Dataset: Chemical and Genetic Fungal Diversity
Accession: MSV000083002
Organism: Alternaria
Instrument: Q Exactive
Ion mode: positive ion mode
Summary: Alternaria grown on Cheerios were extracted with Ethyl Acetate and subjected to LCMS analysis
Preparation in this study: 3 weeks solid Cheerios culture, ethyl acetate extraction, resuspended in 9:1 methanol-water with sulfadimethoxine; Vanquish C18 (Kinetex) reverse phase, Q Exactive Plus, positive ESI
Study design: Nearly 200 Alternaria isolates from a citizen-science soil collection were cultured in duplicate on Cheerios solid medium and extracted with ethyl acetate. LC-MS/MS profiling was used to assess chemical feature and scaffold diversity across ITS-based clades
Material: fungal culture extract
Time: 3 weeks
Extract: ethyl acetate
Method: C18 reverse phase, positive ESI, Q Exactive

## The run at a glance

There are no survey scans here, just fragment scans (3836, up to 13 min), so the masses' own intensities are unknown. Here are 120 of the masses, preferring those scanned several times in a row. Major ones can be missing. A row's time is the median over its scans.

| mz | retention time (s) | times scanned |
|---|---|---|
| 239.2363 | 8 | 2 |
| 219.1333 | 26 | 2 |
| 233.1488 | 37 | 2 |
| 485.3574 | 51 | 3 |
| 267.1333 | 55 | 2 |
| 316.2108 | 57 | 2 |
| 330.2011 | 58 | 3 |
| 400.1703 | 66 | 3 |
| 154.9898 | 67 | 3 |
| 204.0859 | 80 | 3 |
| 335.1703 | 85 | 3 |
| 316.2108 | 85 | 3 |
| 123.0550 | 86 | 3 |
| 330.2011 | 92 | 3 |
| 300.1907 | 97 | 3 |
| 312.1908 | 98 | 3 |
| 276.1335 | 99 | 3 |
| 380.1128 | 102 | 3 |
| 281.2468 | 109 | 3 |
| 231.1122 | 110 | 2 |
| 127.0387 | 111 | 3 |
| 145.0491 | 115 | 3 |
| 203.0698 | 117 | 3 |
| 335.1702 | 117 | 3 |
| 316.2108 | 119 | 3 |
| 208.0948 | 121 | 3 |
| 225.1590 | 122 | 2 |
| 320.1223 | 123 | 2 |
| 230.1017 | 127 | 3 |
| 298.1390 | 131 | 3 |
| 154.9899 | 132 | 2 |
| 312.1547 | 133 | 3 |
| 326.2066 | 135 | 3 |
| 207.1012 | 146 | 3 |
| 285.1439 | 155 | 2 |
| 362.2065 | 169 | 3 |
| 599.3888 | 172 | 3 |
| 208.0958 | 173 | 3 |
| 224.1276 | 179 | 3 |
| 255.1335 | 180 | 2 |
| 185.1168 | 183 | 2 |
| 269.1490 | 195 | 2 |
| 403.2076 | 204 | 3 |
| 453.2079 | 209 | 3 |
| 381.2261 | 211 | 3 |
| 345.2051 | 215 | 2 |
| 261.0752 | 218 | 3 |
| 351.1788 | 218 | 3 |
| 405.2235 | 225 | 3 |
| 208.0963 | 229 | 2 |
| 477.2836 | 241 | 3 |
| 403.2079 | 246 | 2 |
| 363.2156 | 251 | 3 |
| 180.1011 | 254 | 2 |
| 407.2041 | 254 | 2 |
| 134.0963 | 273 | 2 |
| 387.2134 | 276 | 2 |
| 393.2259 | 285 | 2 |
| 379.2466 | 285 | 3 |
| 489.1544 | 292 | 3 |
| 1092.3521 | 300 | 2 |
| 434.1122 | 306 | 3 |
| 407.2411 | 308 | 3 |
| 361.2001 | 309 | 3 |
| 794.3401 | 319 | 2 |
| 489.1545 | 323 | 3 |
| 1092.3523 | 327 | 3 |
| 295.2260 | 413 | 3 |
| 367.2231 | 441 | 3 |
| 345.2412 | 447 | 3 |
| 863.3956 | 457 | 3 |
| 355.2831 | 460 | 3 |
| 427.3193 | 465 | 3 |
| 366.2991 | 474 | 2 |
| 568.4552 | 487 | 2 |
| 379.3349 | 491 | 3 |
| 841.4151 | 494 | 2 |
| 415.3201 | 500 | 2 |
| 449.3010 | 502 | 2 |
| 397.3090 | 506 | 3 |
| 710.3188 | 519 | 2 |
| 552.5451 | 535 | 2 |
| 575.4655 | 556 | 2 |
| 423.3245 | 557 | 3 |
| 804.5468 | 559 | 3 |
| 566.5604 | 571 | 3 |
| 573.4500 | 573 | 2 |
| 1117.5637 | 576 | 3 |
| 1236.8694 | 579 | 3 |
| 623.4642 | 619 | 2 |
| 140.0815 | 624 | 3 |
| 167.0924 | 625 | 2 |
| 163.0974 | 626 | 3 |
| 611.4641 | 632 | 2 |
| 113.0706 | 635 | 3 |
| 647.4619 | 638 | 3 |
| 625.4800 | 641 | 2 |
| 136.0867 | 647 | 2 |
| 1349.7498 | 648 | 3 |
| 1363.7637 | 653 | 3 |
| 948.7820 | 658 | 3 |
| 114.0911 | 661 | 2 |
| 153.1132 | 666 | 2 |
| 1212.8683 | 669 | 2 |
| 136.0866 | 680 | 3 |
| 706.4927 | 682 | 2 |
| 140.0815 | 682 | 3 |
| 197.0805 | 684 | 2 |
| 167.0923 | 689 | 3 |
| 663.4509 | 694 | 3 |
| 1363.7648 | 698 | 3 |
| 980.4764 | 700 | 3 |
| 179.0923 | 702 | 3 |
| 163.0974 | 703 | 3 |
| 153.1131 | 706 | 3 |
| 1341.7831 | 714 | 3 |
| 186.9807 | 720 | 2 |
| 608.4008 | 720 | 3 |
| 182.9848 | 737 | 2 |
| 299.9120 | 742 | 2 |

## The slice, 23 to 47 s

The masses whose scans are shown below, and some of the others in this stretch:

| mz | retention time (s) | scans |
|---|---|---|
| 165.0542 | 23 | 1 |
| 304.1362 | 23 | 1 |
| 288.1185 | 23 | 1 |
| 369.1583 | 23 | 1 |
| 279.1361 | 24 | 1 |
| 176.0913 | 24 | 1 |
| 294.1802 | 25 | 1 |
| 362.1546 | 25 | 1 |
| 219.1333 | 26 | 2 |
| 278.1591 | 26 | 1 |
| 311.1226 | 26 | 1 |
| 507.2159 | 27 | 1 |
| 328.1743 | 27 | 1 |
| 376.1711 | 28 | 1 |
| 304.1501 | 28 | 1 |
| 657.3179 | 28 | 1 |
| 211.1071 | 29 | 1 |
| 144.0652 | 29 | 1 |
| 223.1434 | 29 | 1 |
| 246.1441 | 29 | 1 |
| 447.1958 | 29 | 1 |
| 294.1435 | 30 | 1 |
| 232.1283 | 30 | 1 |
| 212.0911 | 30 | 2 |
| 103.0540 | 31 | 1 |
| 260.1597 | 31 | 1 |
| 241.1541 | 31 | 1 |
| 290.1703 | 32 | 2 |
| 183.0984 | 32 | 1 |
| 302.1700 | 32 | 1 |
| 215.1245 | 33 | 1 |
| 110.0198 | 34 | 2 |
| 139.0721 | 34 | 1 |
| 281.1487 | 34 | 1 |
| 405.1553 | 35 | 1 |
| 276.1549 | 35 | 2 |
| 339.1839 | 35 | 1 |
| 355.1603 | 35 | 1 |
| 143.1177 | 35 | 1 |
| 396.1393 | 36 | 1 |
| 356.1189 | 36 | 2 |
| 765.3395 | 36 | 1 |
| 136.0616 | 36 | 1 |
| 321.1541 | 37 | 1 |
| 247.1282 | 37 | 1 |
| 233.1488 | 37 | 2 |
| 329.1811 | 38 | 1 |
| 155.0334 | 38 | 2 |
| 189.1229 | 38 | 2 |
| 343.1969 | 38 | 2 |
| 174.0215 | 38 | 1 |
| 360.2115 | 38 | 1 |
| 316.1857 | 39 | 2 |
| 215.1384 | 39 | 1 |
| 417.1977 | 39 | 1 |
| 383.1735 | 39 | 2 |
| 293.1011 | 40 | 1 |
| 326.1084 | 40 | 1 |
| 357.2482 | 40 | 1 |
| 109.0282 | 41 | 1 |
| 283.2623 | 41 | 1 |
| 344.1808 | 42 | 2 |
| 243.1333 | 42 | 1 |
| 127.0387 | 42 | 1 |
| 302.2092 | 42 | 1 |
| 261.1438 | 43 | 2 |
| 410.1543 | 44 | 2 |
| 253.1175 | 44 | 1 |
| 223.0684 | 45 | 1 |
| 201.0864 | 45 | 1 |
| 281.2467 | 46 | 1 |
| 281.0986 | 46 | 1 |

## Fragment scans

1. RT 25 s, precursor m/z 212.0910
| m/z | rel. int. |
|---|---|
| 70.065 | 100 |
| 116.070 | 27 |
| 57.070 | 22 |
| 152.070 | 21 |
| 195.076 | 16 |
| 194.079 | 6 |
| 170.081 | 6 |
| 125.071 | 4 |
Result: Ion C10H14NO4+, likely [M+H]+ of C10H13NO4; structure open. A better scan would help confirm this. Confidence 0.80.
Annotated peaks: 170.081 C8H12NO3+; 152.070 C8H10NO2+; 116.070 C5H10NO2+; 70.065 C4H8N+; 57.070 C4H9+

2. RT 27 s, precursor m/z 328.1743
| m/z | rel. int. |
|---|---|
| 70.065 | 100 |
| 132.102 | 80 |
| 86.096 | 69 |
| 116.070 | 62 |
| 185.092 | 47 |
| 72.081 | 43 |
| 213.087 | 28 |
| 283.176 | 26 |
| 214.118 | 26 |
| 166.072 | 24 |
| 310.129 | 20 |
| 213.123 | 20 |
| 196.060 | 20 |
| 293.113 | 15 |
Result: Best ion formula, uncertain: C16H26NO6+. Confidence 0.59.
Annotated peaks: 196.060 C9H10NO4+; 132.102 C6H14NO2+; 116.070 C5H10NO2+; 86.096 C5H12N+; 72.081 C4H10N+; 70.065 C4H8N+

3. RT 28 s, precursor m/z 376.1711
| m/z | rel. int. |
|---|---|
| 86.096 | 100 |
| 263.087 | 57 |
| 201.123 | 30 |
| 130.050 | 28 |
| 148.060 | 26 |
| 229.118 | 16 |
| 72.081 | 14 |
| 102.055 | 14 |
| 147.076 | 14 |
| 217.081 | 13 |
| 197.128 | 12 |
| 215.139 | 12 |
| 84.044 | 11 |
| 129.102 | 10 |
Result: [M+H]+ of C15H25N3O8; a weak lead is Ile-Asp-Glu, CCC(C)C(N)C(=O)NC(CC(=O)O)C(=O)NC(CCC(=O)O)C(=O)O or something close to it. Confidence 0.52.
Annotated peaks: 263.087 C9H15N2O7+; 229.118 C10H17N2O4+; 217.081 C8H13N2O5+; 215.139 C10H19N2O3+; 201.123 C9H17N2O3+; 197.128 C10H17N2O2+; 148.060 C5H10NO4+; 147.076 C5H11N2O3+; 130.050 C5H8NO3+; 129.102 C6H13N2O+; 102.055 C4H8NO2+; 86.096 C5H12N+; 84.044 C4H6NO+; 72.081 C4H10N+
Candidates for C15H25N3O8 [M+H]+, with the chance of each: Ile-Asp-Glu, CCC(C)C(N)C(=O)NC(CC(=O)O)C(=O)NC(CCC(=O)O)C(=O)O (0.38); Leu-Asp-Glu, CC(C)CC(N)C(=O)NC(CC(=O)O)C(=O)NC(CCC(=O)O)C(=O)O (0.05); other (0.57)

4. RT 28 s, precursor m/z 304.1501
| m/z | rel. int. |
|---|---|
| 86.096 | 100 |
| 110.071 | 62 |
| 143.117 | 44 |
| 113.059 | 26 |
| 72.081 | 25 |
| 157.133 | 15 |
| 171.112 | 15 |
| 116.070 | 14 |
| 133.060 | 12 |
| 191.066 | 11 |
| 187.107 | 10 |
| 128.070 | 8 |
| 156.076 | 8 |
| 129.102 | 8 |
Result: Ion C12H22N3O6+, likely [M+H]+ of C12H21N3O6; structure open. Confidence 0.86.
Annotated peaks: 191.066 C6H11N2O5+; 187.107 C8H15N2O3+; 171.112 C8H15N2O2+; 157.133 C8H17N2O+; 156.076 C6H10N3O2+; 143.117 C7H15N2O+; 133.060 C4H9N2O3+; 129.102 C6H13N2O+; 128.070 C6H10NO2+; 116.070 C5H10NO2+; 113.059 C6H9O2+; 110.071 C5H8N3+; 86.096 C5H12N+; 72.081 C4H10N+

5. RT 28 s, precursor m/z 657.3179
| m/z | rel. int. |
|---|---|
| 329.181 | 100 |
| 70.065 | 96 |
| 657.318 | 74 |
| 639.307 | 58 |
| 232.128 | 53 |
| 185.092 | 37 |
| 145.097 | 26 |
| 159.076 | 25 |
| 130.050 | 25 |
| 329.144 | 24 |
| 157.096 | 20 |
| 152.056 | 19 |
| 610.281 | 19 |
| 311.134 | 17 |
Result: Precursor loses H2O to 639.307. By mass alone: 159.076 C6H11N2O3+, 157.096 C7H13N2O2+, 145.097 C6H13N2O2+, 130.050 C5H8NO3+, 70.065 C4H8N+. Often a marker: 70.065 (proline immonium); isomers are possible. Candidate ion formulas, none certain: C27H45N8O11+ 0.28.

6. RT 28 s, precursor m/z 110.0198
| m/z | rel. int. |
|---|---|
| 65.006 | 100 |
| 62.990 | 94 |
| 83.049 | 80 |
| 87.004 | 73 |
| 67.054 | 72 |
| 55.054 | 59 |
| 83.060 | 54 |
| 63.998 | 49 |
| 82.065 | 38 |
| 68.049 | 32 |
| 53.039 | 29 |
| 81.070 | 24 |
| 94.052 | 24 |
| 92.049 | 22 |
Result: Not annotated.

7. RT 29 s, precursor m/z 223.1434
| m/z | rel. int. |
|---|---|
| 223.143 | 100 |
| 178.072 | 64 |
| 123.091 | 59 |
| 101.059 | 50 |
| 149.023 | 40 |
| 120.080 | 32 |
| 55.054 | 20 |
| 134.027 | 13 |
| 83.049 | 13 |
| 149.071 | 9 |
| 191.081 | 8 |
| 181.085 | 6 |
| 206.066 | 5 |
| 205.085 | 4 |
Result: Best ion formula, uncertain: C12H19N2O2+. Confidence 0.59.
Annotated peaks: 223.143 precursor; 149.071 C8H9N2O+; 123.091 C7H11N2+; 120.080 C8H10N+; 101.059 C5H9O2+; 83.049 C5H7O+; 55.054 C4H7+

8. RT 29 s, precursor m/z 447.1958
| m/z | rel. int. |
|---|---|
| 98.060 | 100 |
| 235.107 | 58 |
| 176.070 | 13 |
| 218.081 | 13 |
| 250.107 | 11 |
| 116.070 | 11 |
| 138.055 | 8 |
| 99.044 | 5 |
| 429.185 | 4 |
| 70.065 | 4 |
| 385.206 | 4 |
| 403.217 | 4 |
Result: Ion C19H31N2O10+, likely [M+H]+ of C19H30N2O10; structure open. Confidence 0.86.
Annotated peaks: 429.185 C19H29N2O9+; 250.107 C13H16NO4+; 235.107 C12H15N2O3+; 218.081 C12H12NO3+; 176.070 C10H10NO2+; 138.055 C7H8NO2+; 116.070 C5H10NO2+; 99.044 C5H7O2+; 98.060 C5H8NO+; 70.065 C4H8N+

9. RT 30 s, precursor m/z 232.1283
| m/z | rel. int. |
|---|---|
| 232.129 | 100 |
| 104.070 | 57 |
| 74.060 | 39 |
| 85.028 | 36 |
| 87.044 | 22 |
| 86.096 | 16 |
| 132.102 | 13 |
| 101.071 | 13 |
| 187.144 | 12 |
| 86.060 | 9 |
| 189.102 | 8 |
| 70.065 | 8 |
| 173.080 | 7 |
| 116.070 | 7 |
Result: Ion C9H18N3O4+, likely [M+H]+ of C9H17N3O4; structure open. Confidence 0.78. Likely class: Carboxylic acids and derivatives.
Annotated peaks: 232.129 precursor; 173.080 C8H13O4+; 132.102 C6H14NO2+; 116.070 C5H10NO2+; 104.070 C4H10NO2+; 101.071 C4H9N2O+; 87.044 C4H7O2+; 86.096 C5H12N+; 86.060 C4H8NO+; 85.028 C4H5O2+; 74.060 C3H8NO+; 70.065 C4H8N+

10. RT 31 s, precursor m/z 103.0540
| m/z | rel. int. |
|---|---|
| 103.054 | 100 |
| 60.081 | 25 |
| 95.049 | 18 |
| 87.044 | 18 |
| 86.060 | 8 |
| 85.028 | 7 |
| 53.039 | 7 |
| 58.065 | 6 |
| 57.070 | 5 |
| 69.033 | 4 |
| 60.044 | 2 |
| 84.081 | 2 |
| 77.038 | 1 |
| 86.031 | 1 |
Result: Best ion formula, uncertain: C8H7+. The call may need more than this one scan.

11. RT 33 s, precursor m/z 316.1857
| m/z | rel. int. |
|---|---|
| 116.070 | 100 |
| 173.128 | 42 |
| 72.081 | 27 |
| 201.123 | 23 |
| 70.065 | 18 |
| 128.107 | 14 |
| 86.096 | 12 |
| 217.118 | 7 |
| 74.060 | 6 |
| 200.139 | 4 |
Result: [M+H]+ of C14H25N3O5; a weak lead is Thr-Val-Pro, CC(C)C(NC(=O)C(N)C(C)O)C(=O)N1CCCC1C(=O)O or something close to it. Confidence 0.51.
Annotated peaks: 217.118 C9H17N2O4+; 201.123 C9H17N2O3+; 200.139 C9H18N3O2+; 173.128 C8H17N2O2+; 128.107 C7H14NO+; 116.070 C5H10NO2+; 86.096 C5H12N+; 74.060 C3H8NO+; 72.081 C4H10N+; 70.065 C4H8N+
Candidates for C14H25N3O5 [M+H]+, with the chance of each: Thr-Val-Pro, CC(C)C(NC(=O)C(N)C(C)O)C(=O)N1CCCC1C(=O)O (0.24); Val-Thr-Pro, CC(C)C(N)C(=O)NC(C(=O)N1CCCC1C(=O)O)C(C)O (0.09); other (0.67)

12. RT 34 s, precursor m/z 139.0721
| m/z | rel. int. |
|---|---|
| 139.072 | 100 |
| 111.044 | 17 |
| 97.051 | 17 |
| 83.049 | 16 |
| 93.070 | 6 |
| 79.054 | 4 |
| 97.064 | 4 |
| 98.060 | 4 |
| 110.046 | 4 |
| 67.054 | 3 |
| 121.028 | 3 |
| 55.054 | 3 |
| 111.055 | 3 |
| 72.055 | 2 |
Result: Ion formula C4H7N6+; adduct and structure open. A better scan would help confirm this.

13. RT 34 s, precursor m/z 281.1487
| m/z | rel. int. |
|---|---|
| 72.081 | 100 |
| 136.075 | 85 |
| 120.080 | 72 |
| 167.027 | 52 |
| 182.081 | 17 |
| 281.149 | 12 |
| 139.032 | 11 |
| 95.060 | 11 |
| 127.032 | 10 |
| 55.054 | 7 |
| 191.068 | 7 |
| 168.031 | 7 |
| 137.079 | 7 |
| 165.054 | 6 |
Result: Likely Val-Tyr, CC(C)C(N)C(=O)NC(Cc1ccc(O)cc1)C(=O)O or a close isomer (C14H20N2O4, [M+H]+). Confidence 0.81. Likely class: Carboxylic acids and derivatives.
Annotated peaks: 281.149 precursor; 182.081 C9H12NO3+; 165.054 C9H9O3+; 136.075 C8H10NO+; 120.080 C8H10N+; 95.060 C5H7N2+; 72.081 C4H10N+; 55.054 C4H7+

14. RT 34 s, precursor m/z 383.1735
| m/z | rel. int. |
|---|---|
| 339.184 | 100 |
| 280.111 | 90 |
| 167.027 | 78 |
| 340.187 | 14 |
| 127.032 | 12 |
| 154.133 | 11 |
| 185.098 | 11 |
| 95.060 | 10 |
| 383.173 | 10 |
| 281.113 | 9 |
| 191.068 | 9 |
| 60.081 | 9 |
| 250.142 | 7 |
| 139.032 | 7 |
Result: Precursor loses CO2 to 339.184. By mass alone: 154.133 C8H16N3+, 95.060 C5H7N2+, 60.081 C3H10N+. Candidate ion formulas, none certain: C17H27N4O4S+ 0.21.

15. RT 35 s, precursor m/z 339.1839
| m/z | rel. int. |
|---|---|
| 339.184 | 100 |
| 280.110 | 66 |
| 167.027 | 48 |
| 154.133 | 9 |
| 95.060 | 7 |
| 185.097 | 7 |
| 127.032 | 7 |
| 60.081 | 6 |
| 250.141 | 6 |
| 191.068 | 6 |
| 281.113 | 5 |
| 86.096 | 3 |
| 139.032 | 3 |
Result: Best ion formula, uncertain: C16H27N4O2S+. Confidence 0.51.
Annotated peaks: 339.184 precursor; 280.110 C13H18N3O2S+; 167.027 C7H7N2OS+; 154.133 C8H16N3+; 139.032 C6H7N2S+; 127.032 C5H7N2S+; 95.060 C5H7N2+; 86.096 C5H12N+; 60.081 C3H10N+

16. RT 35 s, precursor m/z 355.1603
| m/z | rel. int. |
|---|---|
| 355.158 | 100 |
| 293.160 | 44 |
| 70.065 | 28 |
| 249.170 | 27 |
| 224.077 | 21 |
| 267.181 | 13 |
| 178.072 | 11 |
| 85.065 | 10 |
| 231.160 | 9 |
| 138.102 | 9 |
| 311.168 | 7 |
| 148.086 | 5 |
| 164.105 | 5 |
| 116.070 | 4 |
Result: By mass alone: 148.086 C8H10N3+, 138.102 C7H12N3+, 116.070 C5H10NO2+, 85.065 C5H9O+, 70.065 C4H8N+. Often a marker: 70.065 (proline immonium); isomers are possible. Candidate ion formulas, none certain: C15H23N4O6+ 0.25.

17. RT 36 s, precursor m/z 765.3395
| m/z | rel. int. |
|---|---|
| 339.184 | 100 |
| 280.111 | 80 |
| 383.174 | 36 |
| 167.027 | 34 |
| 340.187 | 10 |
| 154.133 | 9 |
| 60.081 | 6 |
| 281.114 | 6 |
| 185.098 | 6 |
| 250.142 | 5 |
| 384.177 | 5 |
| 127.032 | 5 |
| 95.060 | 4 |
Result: By mass alone: 154.133 C8H16N3+, 60.081 C3H10N+.

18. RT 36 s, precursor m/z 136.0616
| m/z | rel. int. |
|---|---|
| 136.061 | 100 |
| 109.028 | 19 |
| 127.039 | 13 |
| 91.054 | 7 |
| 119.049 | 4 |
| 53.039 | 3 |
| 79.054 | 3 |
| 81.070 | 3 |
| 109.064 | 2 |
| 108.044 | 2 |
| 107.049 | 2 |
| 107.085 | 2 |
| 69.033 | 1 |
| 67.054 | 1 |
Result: Best ion formula, uncertain: C5H6N5+.

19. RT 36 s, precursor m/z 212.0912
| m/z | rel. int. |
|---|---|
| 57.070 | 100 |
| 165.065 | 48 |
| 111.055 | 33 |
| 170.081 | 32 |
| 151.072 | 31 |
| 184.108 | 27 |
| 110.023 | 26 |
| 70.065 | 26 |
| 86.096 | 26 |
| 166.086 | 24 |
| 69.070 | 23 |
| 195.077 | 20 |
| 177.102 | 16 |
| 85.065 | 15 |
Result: Best ion formula, uncertain: C10H14NO4+. Confidence 0.81.
Annotated peaks: 170.081 C8H12NO3+; 166.086 C9H12NO2+; 110.023 C5H4NO2+; 85.065 C5H9O+; 70.065 C4H8N+; 69.070 C5H9+; 57.070 C4H9+

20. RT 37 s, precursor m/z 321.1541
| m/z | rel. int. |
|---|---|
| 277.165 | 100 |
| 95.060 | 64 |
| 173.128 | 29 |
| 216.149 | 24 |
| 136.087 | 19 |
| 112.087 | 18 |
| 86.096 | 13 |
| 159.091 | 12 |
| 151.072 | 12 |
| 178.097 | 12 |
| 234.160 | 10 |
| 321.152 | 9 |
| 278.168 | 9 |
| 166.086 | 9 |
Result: Precursor loses CO2 to 277.165. By mass alone: 173.128 C8H17N2O2+, 159.091 C10H11N2+, 136.087 C7H10N3+, 112.087 C5H10N3+, 95.060 C5H7N2+, 86.096 C5H12N+.

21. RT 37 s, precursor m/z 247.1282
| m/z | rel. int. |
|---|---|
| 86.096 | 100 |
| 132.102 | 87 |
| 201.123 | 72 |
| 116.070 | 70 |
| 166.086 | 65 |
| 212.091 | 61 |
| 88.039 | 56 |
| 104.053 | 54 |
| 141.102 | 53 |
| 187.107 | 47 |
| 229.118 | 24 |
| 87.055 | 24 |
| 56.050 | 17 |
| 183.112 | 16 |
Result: [M+H]+ of C10H18N2O5; a weak lead is Asp-Ile, CCC(C)C(NC(=O)C(N)CC(=O)O)C(=O)O or something close to it. Confidence 0.63.
Annotated peaks: 229.118 C10H17N2O4+; 212.091 C10H14NO4+; 201.123 C9H17N2O3+; 187.107 C8H15N2O3+; 183.112 C9H15N2O2+; 166.086 C9H12NO2+; 141.102 C7H13N2O+; 132.102 C6H14NO2+; 116.070 C5H10NO2+; 88.039 C3H6NO2+; 87.055 C3H7N2O+; 86.096 C5H12N+; 56.050 C3H6N+

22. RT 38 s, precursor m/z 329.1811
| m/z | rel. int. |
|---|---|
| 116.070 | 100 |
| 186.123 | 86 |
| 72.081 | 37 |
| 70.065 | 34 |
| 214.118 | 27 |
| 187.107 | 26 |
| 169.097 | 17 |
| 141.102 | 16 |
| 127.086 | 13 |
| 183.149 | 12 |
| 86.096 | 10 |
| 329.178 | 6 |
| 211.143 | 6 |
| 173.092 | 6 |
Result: [M+H]+ of C14H24N4O5; a weak lead is Asn-Val-Pro, CC(C)C(NC(=O)C(N)CC(N)=O)C(=O)N1CCCC1C(=O)O or something close to it. Confidence 0.59. Likely class: Carboxylic acids and derivatives.
Annotated peaks: 329.178 precursor; 214.118 C9H16N3O3+; 211.143 C11H19N2O2+; 187.107 C8H15N2O3+; 186.123 C8H16N3O2+; 183.149 C10H19N2O+; 173.092 C7H13N2O3+; 169.097 C8H13N2O2+; 141.102 C7H13N2O+; 127.086 C6H11N2O+; 116.070 C5H10NO2+; 86.096 C5H12N+; 72.081 C4H10N+; 70.065 C4H8N+

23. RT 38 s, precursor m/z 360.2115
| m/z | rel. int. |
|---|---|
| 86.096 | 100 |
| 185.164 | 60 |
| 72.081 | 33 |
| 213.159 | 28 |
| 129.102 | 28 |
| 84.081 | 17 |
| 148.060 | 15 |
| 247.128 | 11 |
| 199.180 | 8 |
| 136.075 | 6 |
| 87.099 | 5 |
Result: Ion C16H30N3O6+, likely [M+H]+ of C16H29N3O6; structure open. Confidence 0.96. Likely class: Polypeptides.
Annotated peaks: 247.128 C10H19N2O5+; 213.159 C11H21N2O2+; 199.180 C11H23N2O+; 185.164 C10H21N2O+; 148.060 C5H10NO4+; 136.075 C8H10NO+; 129.102 C6H13N2O+; 86.096 C5H12N+; 84.081 C5H10N+; 72.081 C4H10N+
Candidates for C16H29N3O6 [M+H]+, with the chance of each: Leu-Val-Glu, CC(C)CC(N)C(=O)NC(C(=O)NC(CCC(=O)O)C(=O)O)C(C)C (0.18); Ile-Val-Glu, CCC(C)C(N)C(=O)NC(C(=O)NC(CCC(=O)O)C(=O)O)C(C)C (0.09); Val-Leu-Glu, CC(C)CC(NC(=O)C(N)C(C)C)C(=O)NC(CCC(=O)O)C(=O)O (0.04); other (0.69)

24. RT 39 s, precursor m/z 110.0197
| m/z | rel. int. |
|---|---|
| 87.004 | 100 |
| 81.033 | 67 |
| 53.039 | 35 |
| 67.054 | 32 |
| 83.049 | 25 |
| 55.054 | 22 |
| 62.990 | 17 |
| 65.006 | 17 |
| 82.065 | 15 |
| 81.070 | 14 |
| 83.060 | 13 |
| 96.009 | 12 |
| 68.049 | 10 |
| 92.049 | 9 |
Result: No annotation.

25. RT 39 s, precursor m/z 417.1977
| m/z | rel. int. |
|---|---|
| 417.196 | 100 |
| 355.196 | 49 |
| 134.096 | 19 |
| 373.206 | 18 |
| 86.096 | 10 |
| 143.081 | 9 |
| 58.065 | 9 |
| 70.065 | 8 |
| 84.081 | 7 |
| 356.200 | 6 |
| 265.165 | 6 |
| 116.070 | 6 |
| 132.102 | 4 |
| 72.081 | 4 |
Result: By mass alone: 143.081 C6H11N2O2+, 134.096 C9H12N+, 132.102 C6H14NO2+, 116.070 C5H10NO2+, 86.096 C5H12N+, 84.081 C5H10N+, 72.081 C4H10N+, 70.065 C4H8N+, 58.065 C3H8N+. Often a marker: 86.096 (leucine or isoleucine immonium), 70.065 (proline immonium); isomers are possible.

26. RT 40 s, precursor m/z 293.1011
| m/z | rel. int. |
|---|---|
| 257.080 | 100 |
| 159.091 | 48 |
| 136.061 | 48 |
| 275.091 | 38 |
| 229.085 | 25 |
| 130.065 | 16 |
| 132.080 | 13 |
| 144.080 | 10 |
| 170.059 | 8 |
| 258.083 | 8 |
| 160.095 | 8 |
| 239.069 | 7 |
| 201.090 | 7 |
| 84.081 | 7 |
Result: [M+H]+ of C15H16O6; best candidate, uncertain: Altenuene, COc1cc(O)c2c(c1)C1=CC(O)C(O)CC1(C)OC2=O. Confidence 0.58.
Annotated peaks: 275.091 C15H15O5+; 257.080 C15H13O4+; 239.069 C15H11O3+; 229.085 C14H13O3+; 201.090 C13H13O2+
Candidates for C15H16O6 [M+H]+, with the chance of each: Altenuene, COc1cc(O)c2c(c1)C1=CC(O)C(O)CC1(C)OC2=O (0.58); other (0.42)

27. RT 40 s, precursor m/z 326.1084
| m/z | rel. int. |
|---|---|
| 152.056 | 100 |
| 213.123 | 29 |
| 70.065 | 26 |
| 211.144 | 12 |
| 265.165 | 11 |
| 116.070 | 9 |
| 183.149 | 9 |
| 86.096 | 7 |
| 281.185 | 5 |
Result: By mass alone: 116.070 C5H10NO2+, 86.096 C5H12N+, 70.065 C4H8N+. Often a marker: 70.065 (proline immonium); isomers are possible.

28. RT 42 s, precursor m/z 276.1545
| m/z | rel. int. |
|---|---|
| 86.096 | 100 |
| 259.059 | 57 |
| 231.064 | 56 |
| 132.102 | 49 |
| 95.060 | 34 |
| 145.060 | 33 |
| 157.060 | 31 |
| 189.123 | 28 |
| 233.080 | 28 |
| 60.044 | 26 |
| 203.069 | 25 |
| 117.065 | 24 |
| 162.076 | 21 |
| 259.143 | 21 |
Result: By mass alone: 162.076 C6H12NO4+, 157.060 C6H9N2O3+, 145.060 C5H9N2O3+, 132.102 C6H14NO2+, 117.065 C4H9N2O2+, 95.060 C5H7N2+, 86.096 C5H12N+, 60.044 C2H6NO+. Often a marker: 86.096 (leucine or isoleucine immonium); isomers are possible.

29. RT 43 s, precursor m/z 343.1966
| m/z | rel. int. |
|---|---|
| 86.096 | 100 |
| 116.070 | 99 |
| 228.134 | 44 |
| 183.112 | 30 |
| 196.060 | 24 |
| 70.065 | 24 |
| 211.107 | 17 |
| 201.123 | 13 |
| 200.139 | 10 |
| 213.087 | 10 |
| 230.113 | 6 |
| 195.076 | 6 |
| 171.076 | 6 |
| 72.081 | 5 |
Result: [M+H]+ of C15H26N4O5; a weak lead is Leu-Asn-Pro, CC(C)CC(N)C(=O)NC(CC(N)=O)C(=O)N1CCCC1C(=O)O or something close to it. Confidence 0.53. Likely class: Polypeptides.
Annotated peaks: 230.113 C9H16N3O4+; 228.134 C10H18N3O3+; 213.087 C9H13N2O4+; 211.107 C10H15N2O3+; 201.123 C9H17N2O3+; 200.139 C9H18N3O2+; 196.060 C9H10NO4+; 195.076 C9H11N2O3+; 183.112 C9H15N2O2+; 171.076 C7H11N2O3+; 116.070 C5H10NO2+; 86.096 C5H12N+; 72.081 C4H10N+; 70.065 C4H8N+

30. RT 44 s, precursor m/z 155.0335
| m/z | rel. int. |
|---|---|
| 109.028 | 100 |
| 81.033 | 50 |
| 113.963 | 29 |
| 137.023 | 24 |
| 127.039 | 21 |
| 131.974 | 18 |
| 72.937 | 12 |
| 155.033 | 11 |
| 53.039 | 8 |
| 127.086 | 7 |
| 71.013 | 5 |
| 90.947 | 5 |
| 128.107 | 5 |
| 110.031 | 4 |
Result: Ion C7H7O4+, likely [M+H]+ of C7H6O4; structure open. Confidence 0.87.
Annotated peaks: 155.033 precursor; 137.023 C7H5O3+; 127.039 C6H7O3+; 109.028 C6H5O2+; 81.033 C5H5O+; 71.013 C3H3O2+; 53.039 C4H5+

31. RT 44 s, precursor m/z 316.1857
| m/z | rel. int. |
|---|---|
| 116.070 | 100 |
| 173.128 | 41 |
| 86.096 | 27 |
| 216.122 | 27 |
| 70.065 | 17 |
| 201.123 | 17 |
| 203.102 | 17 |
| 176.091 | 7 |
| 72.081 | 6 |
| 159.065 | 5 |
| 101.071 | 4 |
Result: Ion C14H26N3O5+, likely [M+H]+ of C14H25N3O5; structure open. Confidence 0.95. Likely class: Carboxylic acids and derivatives.
Annotated peaks: 216.122 C10H18NO4+; 203.102 C8H15N2O4+; 201.123 C9H17N2O3+; 176.091 C7H14NO4+; 173.128 C8H17N2O2+; 159.065 C7H11O4+; 116.070 C5H10NO2+; 101.071 C4H9N2O+; 86.096 C5H12N+; 72.081 C4H10N+; 70.065 C4H8N+
Candidates for C14H25N3O5 [M+H]+, with the chance of each: Ser-Ile-Pro, CCC(C)C(NC(=O)C(N)CO)C(=O)N1CCCC1C(=O)O (0.22); Ser-Leu-Pro, CC(C)CC(NC(=O)C(N)CO)C(=O)N1CCCC1C(=O)O (0.17); other (0.61)

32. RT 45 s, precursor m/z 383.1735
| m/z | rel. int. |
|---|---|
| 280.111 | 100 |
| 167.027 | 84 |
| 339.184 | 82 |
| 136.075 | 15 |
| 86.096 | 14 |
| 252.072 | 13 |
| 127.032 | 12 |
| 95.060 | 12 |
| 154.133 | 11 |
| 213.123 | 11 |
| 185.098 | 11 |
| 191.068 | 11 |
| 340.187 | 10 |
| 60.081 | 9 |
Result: Precursor loses CO2 to 339.184. By mass alone: 154.133 C8H16N3+, 136.075 C8H10NO+, 95.060 C5H7N2+, 86.096 C5H12N+, 60.081 C3H10N+. Often a marker: 136.075 (tyrosine immonium); isomers are possible. Candidate ion formulas, none certain: C17H27N4O4S+ 0.20.

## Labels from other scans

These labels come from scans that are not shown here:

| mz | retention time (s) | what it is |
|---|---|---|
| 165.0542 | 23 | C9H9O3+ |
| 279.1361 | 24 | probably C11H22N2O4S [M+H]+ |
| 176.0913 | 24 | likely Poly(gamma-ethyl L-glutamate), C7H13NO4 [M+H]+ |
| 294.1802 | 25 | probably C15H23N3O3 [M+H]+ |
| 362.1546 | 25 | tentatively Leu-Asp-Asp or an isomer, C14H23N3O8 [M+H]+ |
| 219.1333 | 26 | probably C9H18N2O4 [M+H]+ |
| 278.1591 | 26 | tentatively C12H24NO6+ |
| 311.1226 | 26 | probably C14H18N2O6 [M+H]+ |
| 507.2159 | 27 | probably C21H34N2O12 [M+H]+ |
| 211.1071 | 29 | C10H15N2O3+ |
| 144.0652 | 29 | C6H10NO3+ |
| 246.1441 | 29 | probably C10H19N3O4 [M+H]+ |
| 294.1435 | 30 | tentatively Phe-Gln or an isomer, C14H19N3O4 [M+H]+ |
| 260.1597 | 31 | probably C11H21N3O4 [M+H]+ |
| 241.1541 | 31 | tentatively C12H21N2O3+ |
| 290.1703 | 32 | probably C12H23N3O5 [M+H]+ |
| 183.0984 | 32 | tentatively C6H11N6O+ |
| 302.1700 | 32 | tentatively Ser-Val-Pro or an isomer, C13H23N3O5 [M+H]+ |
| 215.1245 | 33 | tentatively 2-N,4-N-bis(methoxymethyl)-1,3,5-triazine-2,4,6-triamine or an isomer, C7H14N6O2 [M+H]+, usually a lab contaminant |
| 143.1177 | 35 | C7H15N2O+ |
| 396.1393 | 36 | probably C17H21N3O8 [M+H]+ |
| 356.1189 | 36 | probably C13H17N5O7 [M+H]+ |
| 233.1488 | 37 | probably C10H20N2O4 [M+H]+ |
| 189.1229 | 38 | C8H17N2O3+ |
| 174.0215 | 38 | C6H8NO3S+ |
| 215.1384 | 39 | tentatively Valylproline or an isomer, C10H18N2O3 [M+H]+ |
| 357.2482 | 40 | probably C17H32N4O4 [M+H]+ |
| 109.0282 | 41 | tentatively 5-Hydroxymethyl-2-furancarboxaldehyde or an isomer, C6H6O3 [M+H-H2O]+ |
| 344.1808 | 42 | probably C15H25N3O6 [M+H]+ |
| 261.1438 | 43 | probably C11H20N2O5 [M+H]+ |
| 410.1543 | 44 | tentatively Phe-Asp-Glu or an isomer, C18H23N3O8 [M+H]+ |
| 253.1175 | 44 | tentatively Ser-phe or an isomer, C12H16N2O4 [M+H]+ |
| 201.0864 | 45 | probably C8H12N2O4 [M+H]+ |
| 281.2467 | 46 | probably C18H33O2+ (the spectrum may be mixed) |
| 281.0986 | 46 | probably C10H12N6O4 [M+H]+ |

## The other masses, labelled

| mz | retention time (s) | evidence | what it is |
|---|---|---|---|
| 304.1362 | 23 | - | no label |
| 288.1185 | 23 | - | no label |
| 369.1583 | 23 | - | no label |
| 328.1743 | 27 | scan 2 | tentatively C16H26NO6+ |
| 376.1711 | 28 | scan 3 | tentatively Ile-Asp-Glu or an isomer, C15H25N3O8 [M+H]+ |
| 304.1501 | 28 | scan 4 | probably C12H21N3O6 [M+H]+ |
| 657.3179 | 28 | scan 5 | no label |
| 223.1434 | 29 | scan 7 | tentatively C12H19N2O2+ |
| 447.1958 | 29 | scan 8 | probably C19H30N2O10 [M+H]+ |
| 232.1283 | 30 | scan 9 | probably C9H17N3O4 [M+H]+ |
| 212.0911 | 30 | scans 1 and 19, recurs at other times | probably C10H13NO4 [M+H]+ (perhaps background, or a peak's tail) |
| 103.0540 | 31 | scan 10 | tentatively C8H7+ |
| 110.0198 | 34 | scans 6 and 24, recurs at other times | no label (perhaps background, or a peak's tail) |
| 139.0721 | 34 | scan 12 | probably C4H7N6+ |
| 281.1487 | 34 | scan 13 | likely Val-Tyr or an isomer, C14H20N2O4 [M+H]+ |
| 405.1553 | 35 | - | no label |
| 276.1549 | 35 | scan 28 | no label |
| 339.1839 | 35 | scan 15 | tentatively C16H27N4O2S+ |
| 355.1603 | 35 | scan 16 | no label |
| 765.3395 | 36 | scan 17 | no label |
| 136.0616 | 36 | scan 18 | tentatively C5H6N5+ |
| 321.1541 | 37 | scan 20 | no label |
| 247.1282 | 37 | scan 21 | tentatively Asp-Ile or an isomer, C10H18N2O5 [M+H]+ |
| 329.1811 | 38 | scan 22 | tentatively Asn-Val-Pro or an isomer, C14H24N4O5 [M+H]+ |
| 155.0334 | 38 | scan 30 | probably C7H6O4 [M+H]+ |
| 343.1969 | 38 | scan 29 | tentatively Leu-Asn-Pro or an isomer, C15H26N4O5 [M+H]+ |
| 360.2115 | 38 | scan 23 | probably C16H29N3O6 [M+H]+ |
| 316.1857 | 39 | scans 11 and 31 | tentatively Thr-Val-Pro or an isomer, C14H25N3O5 [M+H]+ |
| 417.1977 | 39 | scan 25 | no label |
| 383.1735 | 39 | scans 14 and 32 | no label |
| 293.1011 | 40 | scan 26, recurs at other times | tentatively Altenuene, C15H16O6 [M+H]+ (perhaps background, or a peak's tail) |
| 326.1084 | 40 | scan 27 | no label |
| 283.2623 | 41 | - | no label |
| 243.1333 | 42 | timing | probably [M+H-H2O]+ of the molecule that gives 261.1438 (C11H20N2O5) |
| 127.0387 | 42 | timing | probably [M+H]+ of the molecule that gives 109.0282 (tentatively 5-Hydroxymethyl-2-furancarboxaldehyde or an isomer) |
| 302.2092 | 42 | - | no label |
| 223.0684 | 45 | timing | probably [M+Na]+ of the molecule that gives 201.0864 (C8H12N2O4) |

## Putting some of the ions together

- At 41 s, 2 masses probably come from one molecule, tentatively 5-Hydroxymethyl-2-furancarboxaldehyde or an isomer (C6H6O3): 109.0282 [M+H-H2O]+ and 127.0387 [M+H]+.
- At 43 s, 2 masses probably come from one molecule, C11H20N2O5: 261.1438 [M+H]+ and 243.1333 [M+H-H2O]+.
- At 45 s, 2 masses probably come from one molecule, C8H12N2O4: 201.0864 [M+H]+ and 223.0684 [M+Na]+.